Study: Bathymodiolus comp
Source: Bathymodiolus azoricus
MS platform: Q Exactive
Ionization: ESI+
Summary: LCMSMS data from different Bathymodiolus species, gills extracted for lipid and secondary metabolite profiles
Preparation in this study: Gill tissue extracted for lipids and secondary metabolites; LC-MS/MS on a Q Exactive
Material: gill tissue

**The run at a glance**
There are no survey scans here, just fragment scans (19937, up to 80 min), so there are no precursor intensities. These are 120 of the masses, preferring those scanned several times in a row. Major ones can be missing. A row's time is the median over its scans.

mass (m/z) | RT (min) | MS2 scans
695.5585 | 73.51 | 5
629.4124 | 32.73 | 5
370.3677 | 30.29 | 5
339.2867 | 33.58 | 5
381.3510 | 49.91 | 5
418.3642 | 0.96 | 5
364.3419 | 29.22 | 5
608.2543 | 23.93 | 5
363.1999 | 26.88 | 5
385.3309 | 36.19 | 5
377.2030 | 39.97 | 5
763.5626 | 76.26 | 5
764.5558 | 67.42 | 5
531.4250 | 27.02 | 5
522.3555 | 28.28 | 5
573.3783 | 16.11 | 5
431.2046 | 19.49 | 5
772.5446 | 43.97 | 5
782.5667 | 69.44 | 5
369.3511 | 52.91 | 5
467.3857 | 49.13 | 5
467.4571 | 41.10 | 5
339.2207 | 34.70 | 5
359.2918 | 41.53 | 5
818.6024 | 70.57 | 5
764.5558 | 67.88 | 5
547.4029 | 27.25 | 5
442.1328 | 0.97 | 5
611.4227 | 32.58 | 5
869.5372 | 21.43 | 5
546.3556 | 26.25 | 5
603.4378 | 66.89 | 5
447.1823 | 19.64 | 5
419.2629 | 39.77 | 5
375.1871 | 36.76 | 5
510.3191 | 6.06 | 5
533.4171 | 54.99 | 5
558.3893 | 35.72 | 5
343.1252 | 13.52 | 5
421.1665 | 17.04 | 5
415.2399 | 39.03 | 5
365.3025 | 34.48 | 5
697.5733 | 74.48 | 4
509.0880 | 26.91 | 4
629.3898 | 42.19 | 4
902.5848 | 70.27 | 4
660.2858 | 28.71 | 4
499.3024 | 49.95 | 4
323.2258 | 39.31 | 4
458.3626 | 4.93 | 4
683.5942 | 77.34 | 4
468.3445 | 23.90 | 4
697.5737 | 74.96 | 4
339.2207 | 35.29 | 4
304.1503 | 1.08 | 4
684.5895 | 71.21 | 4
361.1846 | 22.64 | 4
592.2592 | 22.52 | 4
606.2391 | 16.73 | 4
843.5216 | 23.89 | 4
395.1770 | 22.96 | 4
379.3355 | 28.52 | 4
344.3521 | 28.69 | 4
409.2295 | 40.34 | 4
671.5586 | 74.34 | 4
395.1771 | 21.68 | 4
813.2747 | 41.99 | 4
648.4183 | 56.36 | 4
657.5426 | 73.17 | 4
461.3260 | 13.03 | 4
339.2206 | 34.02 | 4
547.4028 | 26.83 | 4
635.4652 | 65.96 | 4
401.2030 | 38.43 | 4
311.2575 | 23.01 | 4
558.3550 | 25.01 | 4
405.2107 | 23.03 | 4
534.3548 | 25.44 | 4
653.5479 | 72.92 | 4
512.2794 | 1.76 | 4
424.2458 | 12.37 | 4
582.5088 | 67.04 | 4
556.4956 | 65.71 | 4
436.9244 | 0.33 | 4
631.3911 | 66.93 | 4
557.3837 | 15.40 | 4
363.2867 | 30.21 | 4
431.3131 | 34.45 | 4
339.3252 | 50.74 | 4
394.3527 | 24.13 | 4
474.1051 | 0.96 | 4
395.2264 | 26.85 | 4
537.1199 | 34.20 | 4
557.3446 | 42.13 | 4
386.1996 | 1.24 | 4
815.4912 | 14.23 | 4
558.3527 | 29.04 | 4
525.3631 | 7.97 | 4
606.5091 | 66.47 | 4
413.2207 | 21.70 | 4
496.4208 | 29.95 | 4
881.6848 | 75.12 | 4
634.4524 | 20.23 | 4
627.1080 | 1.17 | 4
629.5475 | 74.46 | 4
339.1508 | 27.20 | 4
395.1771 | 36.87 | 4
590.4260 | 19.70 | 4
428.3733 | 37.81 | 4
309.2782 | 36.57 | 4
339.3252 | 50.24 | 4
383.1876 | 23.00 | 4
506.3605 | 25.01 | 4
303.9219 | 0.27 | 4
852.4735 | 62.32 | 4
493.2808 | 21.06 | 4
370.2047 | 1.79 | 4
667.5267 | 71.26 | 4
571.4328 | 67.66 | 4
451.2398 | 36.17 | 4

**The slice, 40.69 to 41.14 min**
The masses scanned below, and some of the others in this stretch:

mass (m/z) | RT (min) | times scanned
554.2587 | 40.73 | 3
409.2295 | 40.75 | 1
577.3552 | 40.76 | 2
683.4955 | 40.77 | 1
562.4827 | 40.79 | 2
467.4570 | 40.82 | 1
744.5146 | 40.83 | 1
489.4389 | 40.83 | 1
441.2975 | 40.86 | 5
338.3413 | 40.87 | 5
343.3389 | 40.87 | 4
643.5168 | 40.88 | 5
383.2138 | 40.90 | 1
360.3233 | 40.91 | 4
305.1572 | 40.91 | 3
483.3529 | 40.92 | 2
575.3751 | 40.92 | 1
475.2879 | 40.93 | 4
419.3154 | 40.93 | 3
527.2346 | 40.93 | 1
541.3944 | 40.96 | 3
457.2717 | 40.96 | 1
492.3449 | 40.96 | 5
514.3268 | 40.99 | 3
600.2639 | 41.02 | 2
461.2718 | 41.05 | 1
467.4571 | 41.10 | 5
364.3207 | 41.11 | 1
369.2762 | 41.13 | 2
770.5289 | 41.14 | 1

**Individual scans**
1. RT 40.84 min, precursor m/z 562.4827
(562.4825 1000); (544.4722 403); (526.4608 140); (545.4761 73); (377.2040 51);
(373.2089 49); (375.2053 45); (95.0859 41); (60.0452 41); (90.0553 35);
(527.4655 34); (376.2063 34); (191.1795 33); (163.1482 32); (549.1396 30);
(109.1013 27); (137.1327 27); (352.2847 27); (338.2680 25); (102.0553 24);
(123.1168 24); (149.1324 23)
C35H64NO4+; most likely C35H63NO4 as [M+H]+. No structure assigned. Confidence 0.97.
Peak assignments:
- 60.0452 C2H6NO+
- 90.0553 C3H8NO2+
- 95.0859 C7H11+
- 102.0553 C4H8NO2+
- 109.1013 C8H13+
- 123.1168 C9H15+
- 137.1327 C10H17+
- 149.1324 C11H17+
- 163.1482 C12H19+
- 191.1795 C14H23+
- 352.2847 C21H38NO3+
- 544.4722 C35H62NO3+
- 562.4825 C35H64NO4+ precursor
Ranked candidates for C35H63NO4 [M+H]+:
- 16% 35-aminobacteriohopane-31,32,33,34-tetrol, CC(CC(O)C(O)C(O)C(O)CN)C1CCC2(C)C1CCC1(C)C2CCC2C3(C)CCCC(C)(C)C3CCC21C
- 5% CC(C(O)C(O)C(O)C(O)CN)C1CCC2(C)C1CCC1(C)C2CCC2C3(C)CCC(C)C(C)(C)C3CCC21C (in silico)
- 79% something else

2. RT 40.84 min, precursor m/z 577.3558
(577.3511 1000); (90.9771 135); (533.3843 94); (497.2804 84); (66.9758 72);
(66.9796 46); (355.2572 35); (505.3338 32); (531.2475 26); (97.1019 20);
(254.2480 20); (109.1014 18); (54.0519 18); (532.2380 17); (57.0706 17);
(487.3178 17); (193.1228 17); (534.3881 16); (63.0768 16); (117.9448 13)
Low-mass fragments fit 109.1014 C8H13+, 97.1019 C7H13+, 57.0706 C4H9+.

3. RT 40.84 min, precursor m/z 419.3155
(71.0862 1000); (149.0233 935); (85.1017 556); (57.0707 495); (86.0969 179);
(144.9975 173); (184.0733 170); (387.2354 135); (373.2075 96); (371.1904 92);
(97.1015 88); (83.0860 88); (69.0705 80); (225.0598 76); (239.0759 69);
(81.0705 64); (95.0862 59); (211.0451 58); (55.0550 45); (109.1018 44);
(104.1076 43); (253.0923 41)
Low-mass fragments fit 97.1015 C7H13+, 95.0862 C7H11+, 86.0969 C5H12N+, 85.1017 C6H13+, 83.0860 C6H11+, 81.0705 C6H9+, 71.0862 C5H11+, 69.0705 C5H9+.

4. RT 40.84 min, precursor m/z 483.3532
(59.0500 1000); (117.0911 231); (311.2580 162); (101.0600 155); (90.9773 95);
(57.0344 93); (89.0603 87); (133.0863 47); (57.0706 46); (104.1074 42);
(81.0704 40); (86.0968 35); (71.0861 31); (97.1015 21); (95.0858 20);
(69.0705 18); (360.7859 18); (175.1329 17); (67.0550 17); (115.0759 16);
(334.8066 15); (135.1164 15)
[M+H]+ of C24H50O9; probably PPG (8), CC(O)COC(C)COC(C)COC(C)COC(C)COC(C)COC(C)COC(C)CO or a near isomer. Confidence 0.81.
Peak assignments:
- 57.0344 C3H5O+
- 57.0706 C4H9+
- 59.0500 C3H7O+
- 81.0704 C6H9+
- 89.0603 C4H9O2+
- 101.0600 C5H9O2+
- 117.0911 C6H13O2+
- 133.0863 C6H13O3+
Ranked candidates for C24H50O9 [M+H]+:
- 23% PPG (8), CC(O)COC(C)COC(C)COC(C)COC(C)COC(C)COC(C)COC(C)CO
- 13% CC(O)COC(C)COC(C)COC(C)COCC(C)OCC(C)OCC(C)OCC(C)O
- 64% something else

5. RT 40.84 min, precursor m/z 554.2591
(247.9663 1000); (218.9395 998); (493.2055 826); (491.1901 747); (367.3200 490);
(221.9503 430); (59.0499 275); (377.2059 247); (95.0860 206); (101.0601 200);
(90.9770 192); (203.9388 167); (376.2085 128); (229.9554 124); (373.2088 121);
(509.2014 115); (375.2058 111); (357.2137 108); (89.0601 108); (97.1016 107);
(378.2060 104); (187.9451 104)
Low-mass fragments fit 101.0601 C5H9O2+, 97.1016 C7H13+, 95.0860 C7H11+, 89.0601 C4H9O2+, 59.0499 C3H7O+.

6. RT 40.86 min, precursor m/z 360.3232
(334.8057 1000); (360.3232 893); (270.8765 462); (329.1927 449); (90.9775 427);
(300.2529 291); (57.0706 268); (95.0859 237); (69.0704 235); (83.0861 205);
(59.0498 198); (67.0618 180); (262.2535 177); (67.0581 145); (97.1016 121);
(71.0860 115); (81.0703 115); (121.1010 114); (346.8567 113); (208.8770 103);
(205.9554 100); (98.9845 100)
Tentative composition C22H43NNaO+. This ion alone may not settle the call.

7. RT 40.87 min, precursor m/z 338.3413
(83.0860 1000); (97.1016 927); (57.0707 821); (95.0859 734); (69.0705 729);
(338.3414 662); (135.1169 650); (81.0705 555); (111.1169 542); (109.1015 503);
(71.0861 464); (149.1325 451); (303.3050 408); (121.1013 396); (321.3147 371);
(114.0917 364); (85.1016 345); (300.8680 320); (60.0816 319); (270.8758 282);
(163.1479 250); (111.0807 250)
C22H44NO+; most likely C22H43NO as [M+H]+. No structure assigned. Confidence 0.93. Likely class: Fatty Acyls.
Peak assignments:
- 57.0707 C4H9+
- 60.0816 C3H10N+
- 69.0705 C5H9+
- 71.0861 C5H11+
- 81.0705 C6H9+
- 83.0860 C6H11+
- 85.1016 C6H13+
- 95.0859 C7H11+
- 97.1016 C7H13+
- 109.1015 C8H13+
- 111.0807 C7H11O+
- 111.1169 C8H15+
- 114.0917 C6H12NO+
- 121.1013 C9H13+
- 135.1169 C10H15+
- 149.1325 C11H17+
- 163.1479 C12H19+
- 303.3050 C22H39+
- 338.3414 C22H44NO+ precursor

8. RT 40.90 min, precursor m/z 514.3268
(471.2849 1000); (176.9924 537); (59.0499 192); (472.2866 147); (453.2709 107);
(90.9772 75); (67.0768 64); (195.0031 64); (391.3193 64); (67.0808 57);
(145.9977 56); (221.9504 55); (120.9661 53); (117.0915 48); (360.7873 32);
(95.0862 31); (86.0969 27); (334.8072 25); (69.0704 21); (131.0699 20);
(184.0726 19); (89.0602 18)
Tentatively the lipid LPE O-20:2 (C25H50NO6P, [M+Na]+). Confidence 0.70.
Peak assignments:
- 59.0499 C3H7O+
- 117.0915 C6H13O2+
- 145.9977 C2H6NNaO3P+
- 176.9924 C3H7NaO5P+
- 195.0031 C3H9NaO6P+
- 391.3193 C23H44NaO3+
- 471.2849 C23H45NaO6P+

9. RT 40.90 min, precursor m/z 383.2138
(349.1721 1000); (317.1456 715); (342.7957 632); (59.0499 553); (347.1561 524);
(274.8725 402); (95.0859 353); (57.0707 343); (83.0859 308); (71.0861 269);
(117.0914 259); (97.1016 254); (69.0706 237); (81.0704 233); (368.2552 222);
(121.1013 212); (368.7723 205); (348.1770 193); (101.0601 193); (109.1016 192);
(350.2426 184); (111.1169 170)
Neutral losses: H2O + NH3 to 348.1770. Low-mass fragments fit 121.1013 C9H13+, 117.0914 C6H13O2+, 111.1169 C8H15+, 109.1016 C8H13+, 101.0601 C5H9O2+, 97.1016 C7H13+, 95.0859 C7H11+, 83.0859 C6H11+, 81.0704 C6H9+, 71.0861 C5H11+, 69.0706 C5H9+, 59.0499 C3H7O+.

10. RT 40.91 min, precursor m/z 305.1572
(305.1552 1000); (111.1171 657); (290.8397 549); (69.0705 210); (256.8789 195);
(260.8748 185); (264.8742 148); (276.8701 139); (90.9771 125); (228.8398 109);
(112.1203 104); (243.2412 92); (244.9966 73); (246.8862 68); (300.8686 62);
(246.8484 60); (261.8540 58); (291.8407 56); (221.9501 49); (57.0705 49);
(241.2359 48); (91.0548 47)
Low-mass fragments fit 111.1171 C8H15+, 91.0548 C7H7+, 69.0705 C5H9+, 57.0705 C4H9+.

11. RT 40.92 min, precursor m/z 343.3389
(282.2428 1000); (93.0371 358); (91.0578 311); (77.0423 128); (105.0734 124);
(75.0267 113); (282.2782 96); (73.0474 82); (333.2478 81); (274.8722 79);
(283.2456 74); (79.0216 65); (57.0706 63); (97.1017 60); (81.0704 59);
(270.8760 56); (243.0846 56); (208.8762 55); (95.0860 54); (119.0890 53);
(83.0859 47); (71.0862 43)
Low-mass fragments fit 97.1017 C7H13+, 95.0860 C7H11+, 81.0704 C6H9+, 57.0706 C4H9+.

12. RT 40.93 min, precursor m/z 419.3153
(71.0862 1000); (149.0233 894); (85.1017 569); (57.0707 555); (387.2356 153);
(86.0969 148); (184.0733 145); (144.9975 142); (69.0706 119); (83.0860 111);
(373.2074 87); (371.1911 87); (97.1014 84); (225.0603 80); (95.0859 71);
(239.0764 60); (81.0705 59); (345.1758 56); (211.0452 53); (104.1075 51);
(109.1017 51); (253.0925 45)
Low-mass fragments fit 109.1017 C8H13+, 104.1075 C5H14NO+, 97.1014 C7H13+, 95.0859 C7H11+, 86.0969 C5H12N+, 85.1017 C6H13+, 83.0860 C6H11+, 81.0705 C6H9+, 71.0862 C5H11+, 69.0706 C5H9+.

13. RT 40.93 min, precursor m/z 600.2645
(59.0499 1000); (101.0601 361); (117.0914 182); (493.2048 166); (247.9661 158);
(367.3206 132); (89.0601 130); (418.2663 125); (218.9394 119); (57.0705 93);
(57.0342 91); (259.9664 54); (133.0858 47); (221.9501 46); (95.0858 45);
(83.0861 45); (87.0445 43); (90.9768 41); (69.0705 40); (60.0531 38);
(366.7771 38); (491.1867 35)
Low-mass fragments fit 117.0914 C6H13O2+, 101.0601 C5H9O2+, 89.0601 C4H9O2+, 59.0499 C3H7O+, 57.0705 C4H9+, 57.0342 C3H5O+.

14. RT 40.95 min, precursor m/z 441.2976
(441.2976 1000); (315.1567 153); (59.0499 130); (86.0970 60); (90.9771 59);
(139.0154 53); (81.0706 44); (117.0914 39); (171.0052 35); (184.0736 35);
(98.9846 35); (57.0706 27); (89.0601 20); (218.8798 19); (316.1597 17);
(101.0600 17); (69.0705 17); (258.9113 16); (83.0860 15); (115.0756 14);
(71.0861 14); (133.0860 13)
Low-mass fragments fit 133.0860 C6H13O3+, 117.0914 C6H13O2+, 115.0756 C6H11O2+, 101.0600 C5H9O2+, 89.0601 C4H9O2+, 86.0970 C5H12N+, 83.0860 C6H11+, 81.0706 C6H9+, 71.0861 C5H11+, 69.0705 C5H9+, 59.0499 C3H7O+, 57.0706 C4H9+.

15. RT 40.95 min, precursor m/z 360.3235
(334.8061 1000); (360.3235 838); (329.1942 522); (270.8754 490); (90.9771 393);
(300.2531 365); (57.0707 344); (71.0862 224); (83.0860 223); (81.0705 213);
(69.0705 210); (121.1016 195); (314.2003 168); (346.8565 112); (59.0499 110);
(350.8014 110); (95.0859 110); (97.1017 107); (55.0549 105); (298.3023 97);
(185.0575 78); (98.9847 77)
Composition C22H43NNaO+; not identified further. This ion alone may not settle the call.

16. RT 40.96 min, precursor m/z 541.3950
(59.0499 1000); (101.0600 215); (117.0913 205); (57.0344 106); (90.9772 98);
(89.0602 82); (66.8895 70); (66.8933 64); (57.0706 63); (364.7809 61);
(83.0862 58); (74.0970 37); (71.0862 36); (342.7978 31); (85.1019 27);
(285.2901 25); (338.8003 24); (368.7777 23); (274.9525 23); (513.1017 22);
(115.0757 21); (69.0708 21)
Tentatively PPG (9), CC(O)COC(C)COC(C)COC(C)COC(C)COC(C)COC(C)COC(C)COC(C)CO (C27H56O10, [M+H]+). Confidence 0.62. Likely class: Organooxygen compounds.
Peak assignments:
- 57.0344 C3H5O+
- 57.0706 C4H9+
- 59.0499 C3H7O+
- 83.0862 C6H11+
- 89.0602 C4H9O2+
- 101.0600 C5H9O2+
- 117.0913 C6H13O2+
Ranked candidates for C27H56O10 [M+H]+:
- 62% PPG (9), CC(O)COC(C)COC(C)COC(C)COC(C)COC(C)COC(C)COC(C)COC(C)CO
- 38% something else

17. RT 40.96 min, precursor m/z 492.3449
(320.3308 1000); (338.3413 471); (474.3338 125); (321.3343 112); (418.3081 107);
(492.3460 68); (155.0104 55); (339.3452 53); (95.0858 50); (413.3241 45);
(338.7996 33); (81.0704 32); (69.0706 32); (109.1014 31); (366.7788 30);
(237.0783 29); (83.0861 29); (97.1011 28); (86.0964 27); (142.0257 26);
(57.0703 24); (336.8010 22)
Probably LPE O-20:2, C25H50NO6P, as [M+H]+. Confidence 0.85.
Peak assignments:
- 95.0858 C7H11+
- 155.0104 C3H8O5P+
- 320.3308 C22H42N+
- 418.3081 C22H45NO4P+
- 492.3460 C25H51NO6P+ precursor

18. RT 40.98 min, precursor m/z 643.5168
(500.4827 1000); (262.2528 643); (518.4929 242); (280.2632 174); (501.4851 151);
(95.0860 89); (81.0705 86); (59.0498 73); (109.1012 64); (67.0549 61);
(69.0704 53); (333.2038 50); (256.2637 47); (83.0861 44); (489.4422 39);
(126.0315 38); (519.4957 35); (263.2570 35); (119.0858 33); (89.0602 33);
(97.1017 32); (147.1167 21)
[M+H]+ of C36H71N2O5P; a weak lead is CCCCCCCCCC=CCCC=CC(O)C(COP(=O)(O)CCN)NC(=O)CCCCCCCCCCCCCCC or something close to it. Confidence 0.52. Likely class: Sphingolipids.
Peak assignments:
- 59.0498 C3H7O+
- 67.0549 C5H7+
- 69.0704 C5H9+
- 81.0705 C6H9+
- 83.0861 C6H11+
- 95.0860 C7H11+
- 109.1012 C8H13+
- 256.2637 C16H34NO+
- 262.2528 C18H32N+
- 280.2632 C18H34NO+
- 500.4827 C34H62NO+
- 518.4929 C34H64NO2+
Ranked candidates for C36H71N2O5P [M+H]+:
- 38% CCCCCCCCCC=CCCC=CC(O)C(COP(=O)(O)CCN)NC(=O)CCCCCCCCCCCCCCC
- 62% something else

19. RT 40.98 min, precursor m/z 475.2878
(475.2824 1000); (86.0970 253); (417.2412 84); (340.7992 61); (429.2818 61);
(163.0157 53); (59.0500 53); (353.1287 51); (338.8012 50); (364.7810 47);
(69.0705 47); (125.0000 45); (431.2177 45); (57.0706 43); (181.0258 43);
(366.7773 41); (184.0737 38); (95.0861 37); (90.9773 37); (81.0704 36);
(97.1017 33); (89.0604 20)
Low-mass fragments fit 97.1017 C7H13+, 95.0861 C7H11+, 89.0604 C4H9O2+, 86.0970 C5H12N+, 81.0704 C6H9+, 69.0705 C5H9+, 57.0706 C4H9+.

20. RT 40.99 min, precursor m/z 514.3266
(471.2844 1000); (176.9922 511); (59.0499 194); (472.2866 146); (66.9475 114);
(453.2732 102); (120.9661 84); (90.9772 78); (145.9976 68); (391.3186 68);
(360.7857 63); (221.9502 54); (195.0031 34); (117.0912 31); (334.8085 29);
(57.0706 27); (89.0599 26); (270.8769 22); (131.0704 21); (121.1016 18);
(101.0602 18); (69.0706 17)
Tentatively the lipid LPE O-20:2 (C25H50NO6P, [M+Na]+). Confidence 0.70.
Peak assignments:
- 59.0499 C3H7O+
- 145.9976 C2H6NNaO3P+
- 176.9922 C3H7NaO5P+
- 391.3186 C23H44NaO3+
- 471.2844 C23H45NaO6P+

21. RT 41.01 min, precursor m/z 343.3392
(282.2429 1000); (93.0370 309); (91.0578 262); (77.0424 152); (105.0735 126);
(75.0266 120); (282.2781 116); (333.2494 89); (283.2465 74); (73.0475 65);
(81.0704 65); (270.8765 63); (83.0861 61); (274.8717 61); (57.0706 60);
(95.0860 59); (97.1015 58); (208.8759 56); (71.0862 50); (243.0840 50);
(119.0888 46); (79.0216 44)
Low-mass fragments fit 97.1015 C7H13+, 95.0860 C7H11+, 83.0861 C6H11+, 81.0704 C6H9+, 71.0862 C5H11+, 57.0706 C4H9+.

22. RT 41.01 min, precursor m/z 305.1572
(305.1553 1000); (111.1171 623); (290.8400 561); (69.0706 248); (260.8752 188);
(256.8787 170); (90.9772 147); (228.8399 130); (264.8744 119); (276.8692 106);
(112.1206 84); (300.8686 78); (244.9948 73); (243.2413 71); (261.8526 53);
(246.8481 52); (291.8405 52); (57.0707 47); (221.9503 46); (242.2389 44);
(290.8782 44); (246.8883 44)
Low-mass fragments fit 111.1171 C8H15+, 69.0706 C5H9+.

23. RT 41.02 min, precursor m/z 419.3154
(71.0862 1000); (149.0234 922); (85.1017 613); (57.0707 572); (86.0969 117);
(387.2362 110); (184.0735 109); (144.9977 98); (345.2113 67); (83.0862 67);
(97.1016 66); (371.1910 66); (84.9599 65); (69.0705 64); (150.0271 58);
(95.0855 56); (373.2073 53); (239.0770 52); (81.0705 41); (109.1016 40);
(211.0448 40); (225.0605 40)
Low-mass fragments fit 97.1016 C7H13+, 95.0855 C7H11+, 86.0969 C5H12N+, 85.1017 C6H13+, 83.0862 C6H11+, 71.0862 C5H11+, 69.0705 C5H9+.

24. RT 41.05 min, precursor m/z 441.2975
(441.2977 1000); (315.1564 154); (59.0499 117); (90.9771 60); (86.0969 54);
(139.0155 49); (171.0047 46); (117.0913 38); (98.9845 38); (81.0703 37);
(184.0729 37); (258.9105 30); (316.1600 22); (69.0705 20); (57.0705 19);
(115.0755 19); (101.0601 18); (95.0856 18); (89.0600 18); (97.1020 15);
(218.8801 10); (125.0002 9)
Low-mass fragments fit 117.0913 C6H13O2+, 115.0755 C6H11O2+, 101.0601 C5H9O2+, 97.1020 C7H13+, 95.0856 C7H11+, 89.0600 C4H9O2+, 86.0969 C5H12N+, 81.0703 C6H9+, 69.0705 C5H9+, 59.0499 C3H7O+, 57.0705 C4H9+.

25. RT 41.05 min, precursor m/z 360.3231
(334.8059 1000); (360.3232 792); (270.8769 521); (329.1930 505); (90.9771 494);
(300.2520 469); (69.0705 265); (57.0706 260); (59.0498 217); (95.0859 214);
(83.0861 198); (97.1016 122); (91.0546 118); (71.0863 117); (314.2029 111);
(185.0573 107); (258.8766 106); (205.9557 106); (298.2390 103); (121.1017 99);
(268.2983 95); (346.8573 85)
Composition C22H43NNaO+; not identified further. This ion alone may not settle the call.

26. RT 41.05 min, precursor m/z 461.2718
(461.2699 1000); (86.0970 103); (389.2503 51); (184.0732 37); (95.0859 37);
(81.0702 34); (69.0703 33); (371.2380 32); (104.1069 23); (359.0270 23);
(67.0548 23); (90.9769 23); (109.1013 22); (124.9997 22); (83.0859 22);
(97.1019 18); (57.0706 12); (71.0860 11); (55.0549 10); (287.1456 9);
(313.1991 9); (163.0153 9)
Low-mass fragments fit 109.1013 C8H13+, 104.1069 C5H14NO+, 97.1019 C7H13+, 95.0859 C7H11+, 86.0970 C5H12N+, 83.0859 C6H11+, 81.0702 C6H9+, 71.0860 C5H11+, 69.0703 C5H9+, 67.0548 C5H7+, 57.0706 C4H9+, 55.0549 C4H7+.

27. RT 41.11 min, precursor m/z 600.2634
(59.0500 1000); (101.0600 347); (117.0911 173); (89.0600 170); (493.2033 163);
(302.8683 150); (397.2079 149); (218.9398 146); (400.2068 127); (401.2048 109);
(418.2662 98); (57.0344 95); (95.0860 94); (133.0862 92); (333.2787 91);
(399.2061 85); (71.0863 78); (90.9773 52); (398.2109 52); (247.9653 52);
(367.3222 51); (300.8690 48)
Low-mass fragments fit 133.0862 C6H13O3+, 117.0911 C6H13O2+, 101.0600 C5H9O2+, 95.0860 C7H11+, 89.0600 C4H9O2+, 71.0863 C5H11+.

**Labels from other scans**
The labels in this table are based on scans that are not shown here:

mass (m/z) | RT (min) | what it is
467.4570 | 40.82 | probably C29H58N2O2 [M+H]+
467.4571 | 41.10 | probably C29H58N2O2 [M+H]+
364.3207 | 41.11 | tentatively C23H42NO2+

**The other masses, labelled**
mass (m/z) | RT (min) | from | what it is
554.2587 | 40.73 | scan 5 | unknown
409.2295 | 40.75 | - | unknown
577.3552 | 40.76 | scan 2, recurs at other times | unknown (perhaps background, or a peak's tail)
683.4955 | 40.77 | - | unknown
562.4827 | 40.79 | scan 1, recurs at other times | probably C35H63NO4 [M+H]+ (perhaps background, or a peak's tail)
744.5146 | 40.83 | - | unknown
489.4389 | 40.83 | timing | probably [M+Na]+ of the molecule that gives 467.4570 (C29H58N2O2)
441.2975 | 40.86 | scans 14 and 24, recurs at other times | unknown (perhaps background, or a peak's tail)
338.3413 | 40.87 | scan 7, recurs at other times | probably C22H43NO [M+H]+ (perhaps background, or a peak's tail)
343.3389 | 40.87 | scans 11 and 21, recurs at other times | unknown (perhaps background, or a peak's tail)
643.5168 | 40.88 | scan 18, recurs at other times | tentatively CCCCCCCCCC=CCCC=CC(O)C(COP(=O)(O)CCN)NC(=O)CCCCCCCCCCCCCCC or an isomer, C36H71N2O5P [M+H]+ (perhaps background, or a peak's tail)
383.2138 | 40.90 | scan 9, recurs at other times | unknown (perhaps background, or a peak's tail)
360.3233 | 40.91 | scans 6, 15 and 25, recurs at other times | tentatively C22H43NNaO+ (perhaps background, or a peak's tail)
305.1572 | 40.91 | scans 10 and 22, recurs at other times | unknown (perhaps background, or a peak's tail)
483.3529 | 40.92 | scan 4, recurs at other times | likely PPG (8) or an isomer, C24H50O9 [M+H]+, usually a lab contaminant (perhaps background, or a peak's tail)
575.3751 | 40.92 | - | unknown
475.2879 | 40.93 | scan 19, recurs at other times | unknown (perhaps background, or a peak's tail)
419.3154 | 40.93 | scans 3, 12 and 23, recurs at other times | unknown (perhaps background, or a peak's tail)
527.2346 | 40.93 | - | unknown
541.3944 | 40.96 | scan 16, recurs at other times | tentatively PPG (9), C27H56O10 [M+H]+, usually a lab contaminant (perhaps background, or a peak's tail)
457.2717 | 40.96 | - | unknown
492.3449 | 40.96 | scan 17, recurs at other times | likely LPE O-20:2, C25H50NO6P [M+H]+ (perhaps background, or a peak's tail)
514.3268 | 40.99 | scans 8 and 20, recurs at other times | tentatively LPE O-20:2, C25H50NO6P [M+Na]+ (perhaps background, or a peak's tail)
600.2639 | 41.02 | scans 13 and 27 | unknown
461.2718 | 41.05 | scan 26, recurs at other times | unknown (perhaps background, or a peak's tail)
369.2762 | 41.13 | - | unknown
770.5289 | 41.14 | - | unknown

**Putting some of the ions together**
- At 40.82 min, 2 masses probably come from one molecule, C29H58N2O2: 467.4570 [M+H]+ and 489.4389 [M+Na]+.